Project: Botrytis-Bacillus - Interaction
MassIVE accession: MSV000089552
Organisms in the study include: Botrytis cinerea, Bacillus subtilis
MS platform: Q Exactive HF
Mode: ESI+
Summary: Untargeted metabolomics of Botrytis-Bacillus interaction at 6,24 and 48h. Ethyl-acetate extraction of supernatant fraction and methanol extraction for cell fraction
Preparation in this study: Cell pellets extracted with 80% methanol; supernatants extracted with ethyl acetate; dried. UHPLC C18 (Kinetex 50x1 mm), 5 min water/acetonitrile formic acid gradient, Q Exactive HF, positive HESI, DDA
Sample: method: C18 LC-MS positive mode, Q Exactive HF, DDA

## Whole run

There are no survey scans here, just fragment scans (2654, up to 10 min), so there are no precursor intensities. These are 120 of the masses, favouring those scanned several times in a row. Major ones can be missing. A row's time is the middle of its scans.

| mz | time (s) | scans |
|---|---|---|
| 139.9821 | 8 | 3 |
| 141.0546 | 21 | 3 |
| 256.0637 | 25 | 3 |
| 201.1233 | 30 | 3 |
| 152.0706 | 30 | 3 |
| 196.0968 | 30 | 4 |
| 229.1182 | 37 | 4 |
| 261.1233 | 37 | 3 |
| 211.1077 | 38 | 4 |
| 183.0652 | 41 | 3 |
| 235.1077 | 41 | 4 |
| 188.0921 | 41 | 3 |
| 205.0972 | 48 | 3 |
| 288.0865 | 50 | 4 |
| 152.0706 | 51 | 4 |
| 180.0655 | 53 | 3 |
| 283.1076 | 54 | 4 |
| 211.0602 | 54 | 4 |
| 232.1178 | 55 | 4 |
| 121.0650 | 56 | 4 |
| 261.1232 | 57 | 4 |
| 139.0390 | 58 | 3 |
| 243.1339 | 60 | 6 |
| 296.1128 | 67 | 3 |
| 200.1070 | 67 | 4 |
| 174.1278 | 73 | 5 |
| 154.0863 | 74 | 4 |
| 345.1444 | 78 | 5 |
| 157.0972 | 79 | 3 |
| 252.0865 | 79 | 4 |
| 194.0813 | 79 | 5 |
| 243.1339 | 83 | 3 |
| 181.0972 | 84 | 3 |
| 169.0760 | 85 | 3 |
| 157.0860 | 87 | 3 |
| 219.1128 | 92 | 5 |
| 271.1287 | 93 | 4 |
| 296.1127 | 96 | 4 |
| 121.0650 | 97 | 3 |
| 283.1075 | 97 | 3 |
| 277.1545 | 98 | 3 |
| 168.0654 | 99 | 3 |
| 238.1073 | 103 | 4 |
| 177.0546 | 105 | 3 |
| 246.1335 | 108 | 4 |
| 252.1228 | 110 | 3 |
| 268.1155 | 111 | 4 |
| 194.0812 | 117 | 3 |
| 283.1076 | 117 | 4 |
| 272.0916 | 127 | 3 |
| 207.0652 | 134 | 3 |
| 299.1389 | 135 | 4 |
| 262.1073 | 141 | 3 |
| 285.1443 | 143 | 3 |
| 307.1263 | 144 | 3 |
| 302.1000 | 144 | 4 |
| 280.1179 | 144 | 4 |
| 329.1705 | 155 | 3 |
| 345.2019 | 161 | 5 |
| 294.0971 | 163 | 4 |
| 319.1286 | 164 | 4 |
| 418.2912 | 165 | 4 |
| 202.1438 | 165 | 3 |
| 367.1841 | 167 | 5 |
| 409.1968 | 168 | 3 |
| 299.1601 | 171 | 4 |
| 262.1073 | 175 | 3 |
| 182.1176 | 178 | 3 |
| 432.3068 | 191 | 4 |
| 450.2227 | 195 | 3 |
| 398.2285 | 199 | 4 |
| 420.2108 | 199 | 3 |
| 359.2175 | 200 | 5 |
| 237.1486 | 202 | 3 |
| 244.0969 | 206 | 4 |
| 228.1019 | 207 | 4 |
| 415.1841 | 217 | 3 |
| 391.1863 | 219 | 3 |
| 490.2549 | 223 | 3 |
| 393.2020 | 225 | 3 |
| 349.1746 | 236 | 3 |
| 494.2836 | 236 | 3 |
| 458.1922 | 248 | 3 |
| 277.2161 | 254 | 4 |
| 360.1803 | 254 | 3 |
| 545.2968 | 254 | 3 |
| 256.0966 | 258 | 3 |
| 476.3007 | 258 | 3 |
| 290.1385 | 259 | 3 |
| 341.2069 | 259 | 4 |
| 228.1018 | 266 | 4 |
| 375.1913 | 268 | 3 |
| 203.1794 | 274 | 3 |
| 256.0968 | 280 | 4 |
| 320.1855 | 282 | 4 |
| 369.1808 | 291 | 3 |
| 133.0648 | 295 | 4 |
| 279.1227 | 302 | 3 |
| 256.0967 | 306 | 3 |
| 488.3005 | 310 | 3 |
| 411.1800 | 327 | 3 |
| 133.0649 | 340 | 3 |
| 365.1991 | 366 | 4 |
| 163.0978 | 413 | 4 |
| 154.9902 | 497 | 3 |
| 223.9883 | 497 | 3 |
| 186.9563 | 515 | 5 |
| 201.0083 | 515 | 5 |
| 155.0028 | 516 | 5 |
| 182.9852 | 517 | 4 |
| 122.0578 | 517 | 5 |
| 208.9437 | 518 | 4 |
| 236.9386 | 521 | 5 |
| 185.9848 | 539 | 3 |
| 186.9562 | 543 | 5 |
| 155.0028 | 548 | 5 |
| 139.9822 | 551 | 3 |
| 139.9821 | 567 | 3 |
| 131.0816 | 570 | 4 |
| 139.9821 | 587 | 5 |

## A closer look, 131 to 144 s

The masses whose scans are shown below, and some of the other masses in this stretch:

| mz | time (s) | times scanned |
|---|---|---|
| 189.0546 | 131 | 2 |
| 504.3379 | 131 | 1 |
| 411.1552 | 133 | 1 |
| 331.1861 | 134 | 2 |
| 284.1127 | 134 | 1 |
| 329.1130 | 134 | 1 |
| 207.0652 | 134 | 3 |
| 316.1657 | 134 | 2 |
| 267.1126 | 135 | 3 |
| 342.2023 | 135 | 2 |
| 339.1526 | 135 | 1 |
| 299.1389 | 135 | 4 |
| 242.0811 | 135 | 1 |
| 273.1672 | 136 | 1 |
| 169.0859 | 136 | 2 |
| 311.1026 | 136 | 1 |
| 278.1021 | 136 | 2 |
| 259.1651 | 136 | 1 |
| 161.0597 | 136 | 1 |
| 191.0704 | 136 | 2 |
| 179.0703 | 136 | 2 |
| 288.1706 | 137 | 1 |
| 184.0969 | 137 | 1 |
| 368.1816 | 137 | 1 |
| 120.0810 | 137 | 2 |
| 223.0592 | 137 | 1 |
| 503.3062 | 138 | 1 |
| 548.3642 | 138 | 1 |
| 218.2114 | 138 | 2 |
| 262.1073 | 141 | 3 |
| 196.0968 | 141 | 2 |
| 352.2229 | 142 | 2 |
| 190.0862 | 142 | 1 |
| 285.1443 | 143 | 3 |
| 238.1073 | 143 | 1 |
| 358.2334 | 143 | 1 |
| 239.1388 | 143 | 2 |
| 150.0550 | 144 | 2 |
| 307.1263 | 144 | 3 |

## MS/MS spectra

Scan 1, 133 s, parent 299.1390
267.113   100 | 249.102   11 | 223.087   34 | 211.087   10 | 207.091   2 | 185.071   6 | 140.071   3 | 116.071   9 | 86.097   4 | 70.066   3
Ion C17H19N2O3+, likely [M+H]+ of C17H18N2O3; structure open. Confidence 0.98. Class: Harmala alkaloids.
Fragment ions:
- 267.113 C16H15N2O2+
- 249.102 C16H13N2O+
- 223.087 C14H11N2O+
- 211.087 C13H11N2O+
- 185.071 C11H9N2O+
- 116.071 C5H10NO2+
- 86.097 C5H12N+

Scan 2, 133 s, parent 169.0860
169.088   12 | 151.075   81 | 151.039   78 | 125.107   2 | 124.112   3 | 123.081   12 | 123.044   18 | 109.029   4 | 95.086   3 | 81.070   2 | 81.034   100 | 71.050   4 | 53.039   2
Ion C9H13O3+, likely [M+H]+ of C9H12O3; structure open. Confidence 0.98.
Candidates for C9H12O3 [M+H]+, with the chance of each:
- 34% Furfuryl butyrate, CCCC(=O)OCc1ccco1
- 66% something else
Fragment ions:
- 169.088 C9H13O3+ precursor
- 151.075 C9H11O2+
- 123.081 C8H11O+
- 123.044 C7H7O2+
- 109.029 C6H5O2+
- 81.034 C5H5O+

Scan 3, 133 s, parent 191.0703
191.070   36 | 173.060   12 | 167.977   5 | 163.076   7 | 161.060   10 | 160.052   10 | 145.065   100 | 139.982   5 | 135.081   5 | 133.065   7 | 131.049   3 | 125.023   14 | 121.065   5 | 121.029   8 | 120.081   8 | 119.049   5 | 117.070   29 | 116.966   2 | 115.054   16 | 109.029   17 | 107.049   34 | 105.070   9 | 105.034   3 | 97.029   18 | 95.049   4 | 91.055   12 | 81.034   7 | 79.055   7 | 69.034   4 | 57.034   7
The ion is C11H11O3+. Confidence 1.00.
Fragment ions:
- 191.070 C11H11O3+ precursor
- 173.060 C11H9O2+
- 163.076 C10H11O2+
- 161.060 C10H9O2+
- 160.052 C10H8O2+•
- 145.065 C10H9O+
- 135.081 C9H11O+
- 133.065 C9H9O+
- 125.023 C6H5O3+
- 121.065 C8H9O+
- 121.029 C7H5O2+
- 119.049 C8H7O+
- 117.070 C9H9+
- 115.054 C9H7+
- 109.029 C6H5O2+
- 107.049 C7H7O+
- 105.070 C8H9+
- 97.029 C5H5O2+
- 91.055 C7H7+
- 81.034 C5H5O+
- 79.055 C6H7+
- 57.034 C3H5O+

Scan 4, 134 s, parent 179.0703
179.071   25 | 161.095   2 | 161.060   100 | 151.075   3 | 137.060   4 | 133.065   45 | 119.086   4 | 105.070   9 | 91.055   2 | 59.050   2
Ion C10H11O3+, likely [M+H]+ of C10H10O3; structure open. Confidence 0.93.
Fragment ions:
- 179.071 C10H11O3+ precursor
- 161.060 C10H9O2+
- 133.065 C9H9O+
- 105.070 C8H9+

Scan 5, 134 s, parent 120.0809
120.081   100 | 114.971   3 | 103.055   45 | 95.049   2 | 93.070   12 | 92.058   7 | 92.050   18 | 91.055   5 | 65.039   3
The ion is C8H10N+. Possibly formed in the source. Confidence 1.00.
Fragment ions:
- 120.081 C8H10N+ precursor
- 103.055 C8H7+
- 93.070 C7H9+
- 92.050 C6H6N+
- 91.055 C7H7+
- 65.039 C5H5+

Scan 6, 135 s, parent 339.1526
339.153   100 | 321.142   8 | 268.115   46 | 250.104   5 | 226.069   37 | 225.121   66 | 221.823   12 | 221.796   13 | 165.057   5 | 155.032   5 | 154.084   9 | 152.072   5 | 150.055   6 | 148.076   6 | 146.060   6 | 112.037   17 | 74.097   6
Ion C14H24N2NaO6+, likely [M+Na]+ of C14H24N2O6; structure open. Confidence 0.96. Class: Carboxylic acids and derivatives.
Candidates for C14H24N2O6 [M+Na]+, with the chance of each:
- 12% CC(C)CC(NC(=O)CCCC(=O)O)C(=O)NC(C)C(=O)O (in silico)
- 3% CC(C)CC(NC(=O)C(C)NC(=O)CCCC(=O)O)C(=O)O (in silico)
- 85% something else
Fragment ions:
- 339.153 C14H24N2NaO6+ precursor
- 321.142 C14H22N2NaO5+
- 268.115 C11H19NNaO5+
- 226.069 C8H13NNaO5+
- 225.121 C9H18N2NaO3+
- 155.032 C5H8NaO4+
- 154.084 C6H13NNaO2+
- 152.072 C8H10NO2+
- 150.055 C8H8NO2+
- 148.076 C9H10NO+
- 146.060 C9H8NO+
- 112.037 C3H7NNaO2+
- 74.097 C4H12N+

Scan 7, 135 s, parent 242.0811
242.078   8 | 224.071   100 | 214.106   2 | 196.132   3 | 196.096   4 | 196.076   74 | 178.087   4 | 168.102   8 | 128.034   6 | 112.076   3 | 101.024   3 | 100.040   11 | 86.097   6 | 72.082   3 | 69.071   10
Ion C14H12NO3+, likely [M+H]+ of C14H11NO3; structure open. Confidence 0.94.
Candidates for C14H11NO3 [M+H]+, with the chance of each:
- 48% 2-(2-formylanilino)benzoic acid, O=Cc1ccccc1Nc1ccccc1C(=O)O
- 3% 2-(10H-phenoxazin-1-yl)acetic acid, O=C(O)Cc1cccc2c1Nc1ccccc1O2
- 49% something else
Fragment ions:
- 224.071 C14H10NO2+
- 196.076 C13H10NO+
- 128.034 C5H6NO3+
- 100.040 C4H6NO2+

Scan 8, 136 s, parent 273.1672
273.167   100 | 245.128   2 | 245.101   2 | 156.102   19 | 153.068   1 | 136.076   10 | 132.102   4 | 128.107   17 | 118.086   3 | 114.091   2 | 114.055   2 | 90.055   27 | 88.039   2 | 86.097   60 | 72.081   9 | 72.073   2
Small ions: 136.076 C8H10NO+, 128.107 C7H14NO+, 86.097 C5H12N+, 72.081 C4H10N+.

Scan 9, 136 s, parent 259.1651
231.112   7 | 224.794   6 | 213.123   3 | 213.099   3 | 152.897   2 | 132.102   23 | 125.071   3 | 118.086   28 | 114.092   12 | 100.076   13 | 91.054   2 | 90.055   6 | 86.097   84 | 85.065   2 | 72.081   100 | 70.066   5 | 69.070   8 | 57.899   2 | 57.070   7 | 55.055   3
Ion C12H23N2O4+, likely [M+H]+ of C12H22N2O4; structure open. Confidence 0.97. Class: Carboxylic acids and derivatives.
Candidates for C12H22N2O4 [M+H]+, with the chance of each:
- 7% CCC(C)C(NC(=O)C(NC=O)C(C)C)C(=O)O (in silico)
- 3% CCC(C)C(NC=O)C(=O)NC(C(=O)O)C(C)C (in silico)
- 90% something else
Fragment ions:
- 132.102 C6H14NO2+
- 118.086 C5H12NO2+
- 114.092 C6H12NO+
- 100.076 C5H10NO+
- 90.055 C3H8NO2+
- 86.097 C5H12N+
- 72.081 C4H10N+
- 70.066 C4H8N+
- 69.070 C5H9+
- 57.070 C4H9+

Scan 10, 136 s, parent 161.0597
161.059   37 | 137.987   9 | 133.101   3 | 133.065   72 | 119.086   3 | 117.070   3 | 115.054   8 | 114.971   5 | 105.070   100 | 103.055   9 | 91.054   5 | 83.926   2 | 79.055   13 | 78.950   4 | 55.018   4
Appears at about the same time as scan 4, and together they fit one molecule, C10H10O3, as [M+H]+ there and [M+H-H2O]+ here. So this ion is probably C10H9O2+.
Fragment ions:
- 161.059 C10H9O2+ precursor
- 133.065 C9H9O+
- 115.054 C9H7+
- 105.070 C8H9+
- 103.055 C8H7+
- 91.054 C7H7+
- 79.055 C6H7+
- 55.018 C3H3O+

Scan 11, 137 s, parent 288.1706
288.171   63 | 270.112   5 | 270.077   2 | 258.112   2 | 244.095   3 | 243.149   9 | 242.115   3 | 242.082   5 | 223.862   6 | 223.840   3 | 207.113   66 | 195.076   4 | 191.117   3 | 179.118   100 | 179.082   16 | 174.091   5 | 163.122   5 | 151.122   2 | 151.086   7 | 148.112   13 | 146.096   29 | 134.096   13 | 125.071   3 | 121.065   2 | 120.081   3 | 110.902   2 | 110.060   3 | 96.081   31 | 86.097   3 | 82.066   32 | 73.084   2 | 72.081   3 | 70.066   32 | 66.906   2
The ion is C16H22N3O2+. Confidence 0.95.
Fragment ions:
- 288.171 C16H22N3O2+ precursor
- 243.149 C15H19N2O+
- 207.113 C11H15N2O2+
- 179.118 C10H15N2O+
- 179.082 C9H11N2O2+
- 174.091 C11H12NO+
- 163.122 C10H15N2+
- 151.086 C8H11N2O+
- 148.112 C10H14N+
- 146.096 C10H12N+
- 134.096 C9H12N+
- 96.081 C6H10N+
- 82.066 C5H8N+
- 70.066 C4H8N+

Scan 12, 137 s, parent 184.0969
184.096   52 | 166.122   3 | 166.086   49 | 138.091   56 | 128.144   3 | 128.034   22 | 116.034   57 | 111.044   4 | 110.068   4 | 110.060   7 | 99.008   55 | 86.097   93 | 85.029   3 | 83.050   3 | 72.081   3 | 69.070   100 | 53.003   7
Ion C9H14NO3+, likely [M+H]+ of C9H13NO3; structure open. Confidence 0.89.
Fragment ions:
- 184.096 C9H14NO3+ precursor
- 166.086 C9H12NO2+
- 138.091 C8H12NO+
- 128.034 C5H6NO3+
- 116.034 C4H6NO3+
- 110.060 C6H8NO+
- 99.008 C4H3O3+
- 86.097 C5H12N+
- 69.070 C5H9+
- 53.003 C3HO+

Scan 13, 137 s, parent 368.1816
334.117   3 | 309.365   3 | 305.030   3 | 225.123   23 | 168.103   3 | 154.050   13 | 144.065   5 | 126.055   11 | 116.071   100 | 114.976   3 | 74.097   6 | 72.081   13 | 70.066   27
Ion C17H26N3O6+, likely [M+H]+ of C17H25N3O6; structure open. Confidence 0.79. Class: Carboxylic acids and derivatives.
Fragment ions:
- 225.123 C11H17N2O3+
- 154.050 C7H8NO3+
- 144.065 C6H10NO3+
- 126.055 C6H8NO2+
- 116.071 C5H10NO2+
- 74.097 C4H12N+
- 72.081 C4H10N+
- 70.066 C4H8N+

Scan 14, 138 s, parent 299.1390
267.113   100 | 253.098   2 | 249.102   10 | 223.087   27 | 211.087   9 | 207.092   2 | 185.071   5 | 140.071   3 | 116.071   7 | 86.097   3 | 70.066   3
Ion C17H19N2O3+, likely [M+H]+ of C17H18N2O3; structure open. Confidence 0.98. Class: Harmala alkaloids.
Fragment ions:
- 267.113 C16H15N2O2+
- 249.102 C16H13N2O+
- 223.087 C14H11N2O+
- 211.087 C13H11N2O+
- 185.071 C11H9N2O+
- 116.071 C5H10NO2+

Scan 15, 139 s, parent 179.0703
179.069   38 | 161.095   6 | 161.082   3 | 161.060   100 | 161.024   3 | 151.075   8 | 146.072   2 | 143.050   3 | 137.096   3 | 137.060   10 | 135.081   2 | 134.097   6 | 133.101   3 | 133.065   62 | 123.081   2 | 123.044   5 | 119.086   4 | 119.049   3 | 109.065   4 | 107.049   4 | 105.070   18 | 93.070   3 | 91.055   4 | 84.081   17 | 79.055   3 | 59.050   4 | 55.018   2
C10H11O3+ fits the precursor's mass; [M+H]+ of C10H10O3. Structure not assigned.
Fragment ions:
- 179.069 C10H11O3+ precursor
- 161.060 C10H9O2+
- 151.075 C9H11O2+
- 137.060 C8H9O2+
- 133.065 C9H9O+
- 123.044 C7H7O2+
- 105.070 C8H9+
- 91.055 C7H7+

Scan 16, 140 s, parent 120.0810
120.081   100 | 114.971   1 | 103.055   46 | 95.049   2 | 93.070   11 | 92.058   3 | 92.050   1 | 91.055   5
The ion is C8H10N+. Possibly formed in the source. Confidence 1.00.
Fragment ions:
- 120.081 C8H10N+ precursor
- 103.055 C8H7+
- 93.070 C7H9+
- 91.055 C7H7+

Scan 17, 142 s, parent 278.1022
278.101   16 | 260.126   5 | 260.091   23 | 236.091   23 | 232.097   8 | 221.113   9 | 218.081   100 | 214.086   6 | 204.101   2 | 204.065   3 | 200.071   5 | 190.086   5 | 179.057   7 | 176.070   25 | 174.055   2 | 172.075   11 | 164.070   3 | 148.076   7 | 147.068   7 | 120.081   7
The ion is C14H16NO5+. Confidence 1.00.
Fragment ions:
- 278.101 C14H16NO5+ precursor
- 260.091 C14H14NO4+
- 236.091 C12H14NO4+
- 232.097 C13H14NO3+
- 218.081 C12H12NO3+
- 214.086 C13H12NO2+
- 200.071 C12H10NO2+
- 176.070 C10H10NO2+
- 172.075 C11H10NO+
- 148.076 C9H10NO+
- 120.081 C8H10N+

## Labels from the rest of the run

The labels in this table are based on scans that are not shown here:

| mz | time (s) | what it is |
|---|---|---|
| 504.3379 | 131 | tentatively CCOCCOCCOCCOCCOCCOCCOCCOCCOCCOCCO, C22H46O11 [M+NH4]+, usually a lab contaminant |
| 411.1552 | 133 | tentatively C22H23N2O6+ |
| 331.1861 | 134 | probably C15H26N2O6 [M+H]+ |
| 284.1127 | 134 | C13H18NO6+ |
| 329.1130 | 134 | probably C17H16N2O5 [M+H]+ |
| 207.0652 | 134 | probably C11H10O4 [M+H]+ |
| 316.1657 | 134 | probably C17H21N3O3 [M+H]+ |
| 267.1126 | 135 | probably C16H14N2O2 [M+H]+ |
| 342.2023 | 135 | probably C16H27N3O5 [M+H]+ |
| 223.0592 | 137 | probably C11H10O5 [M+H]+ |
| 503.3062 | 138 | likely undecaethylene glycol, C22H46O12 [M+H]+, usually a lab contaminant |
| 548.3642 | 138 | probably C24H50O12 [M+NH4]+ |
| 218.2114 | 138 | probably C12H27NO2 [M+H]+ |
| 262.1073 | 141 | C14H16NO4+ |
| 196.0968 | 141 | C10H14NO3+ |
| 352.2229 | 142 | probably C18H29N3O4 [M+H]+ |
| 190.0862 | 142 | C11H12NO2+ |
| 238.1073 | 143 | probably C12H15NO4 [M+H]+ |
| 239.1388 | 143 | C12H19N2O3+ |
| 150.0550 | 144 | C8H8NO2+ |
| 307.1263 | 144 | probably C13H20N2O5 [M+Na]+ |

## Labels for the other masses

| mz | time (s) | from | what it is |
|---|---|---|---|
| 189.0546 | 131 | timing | probably [M+H-H2O]+ of the molecule that gives 207.0652 (C11H10O4) |
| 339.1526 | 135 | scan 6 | probably C14H24N2O6 [M+Na]+ |
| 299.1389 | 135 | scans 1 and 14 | probably C17H18N2O3 [M+H]+ |
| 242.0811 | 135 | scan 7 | probably C14H11NO3 [M+H]+ |
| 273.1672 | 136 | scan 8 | no label |
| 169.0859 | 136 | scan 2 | probably C9H12O3 [M+H]+ |
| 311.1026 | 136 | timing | probably [M+H-H2O]+ of the molecule that gives 329.1130 (C17H16N2O5) |
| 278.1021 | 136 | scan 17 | C14H16NO5+ |
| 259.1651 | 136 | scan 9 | probably C12H22N2O4 [M+H]+ |
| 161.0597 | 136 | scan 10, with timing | probably [M+H-H2O]+ of the molecule that gives 179.0703 (C10H10O3) |
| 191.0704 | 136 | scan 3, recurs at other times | C11H11O3+ (perhaps background, or a peak's tail) |
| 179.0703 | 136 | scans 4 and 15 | probably C10H10O3 [M+H]+ |
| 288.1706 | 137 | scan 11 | C16H22N3O2+ |
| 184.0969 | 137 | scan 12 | probably C9H13NO3 [M+H]+ |
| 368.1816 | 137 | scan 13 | probably C17H25N3O6 [M+H]+ |
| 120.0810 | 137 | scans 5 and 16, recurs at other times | C8H10N+ (perhaps background, or a peak's tail) |
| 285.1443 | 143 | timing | probably [M+H]+ of the molecule that gives 307.1263 (C13H20N2O5) |
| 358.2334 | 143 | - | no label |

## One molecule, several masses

- At 134 s, 2 masses probably come from one molecule, C17H16N2O5: 329.1130 [M+H]+ and 311.1026 [M+H-H2O]+.
- At 134 s, 2 masses probably come from one molecule, C11H10O4: 207.0652 [M+H]+ and 189.0546 [M+H-H2O]+.
- At 136 s, 2 masses probably come from one molecule, C10H10O3: 179.0703 [M+H]+ and 161.0597 [M+H-H2O]+.
- At 144 s, 2 masses probably come from one molecule, C13H20N2O5: 307.1263 [M+Na]+ and 285.1443 [M+H]+.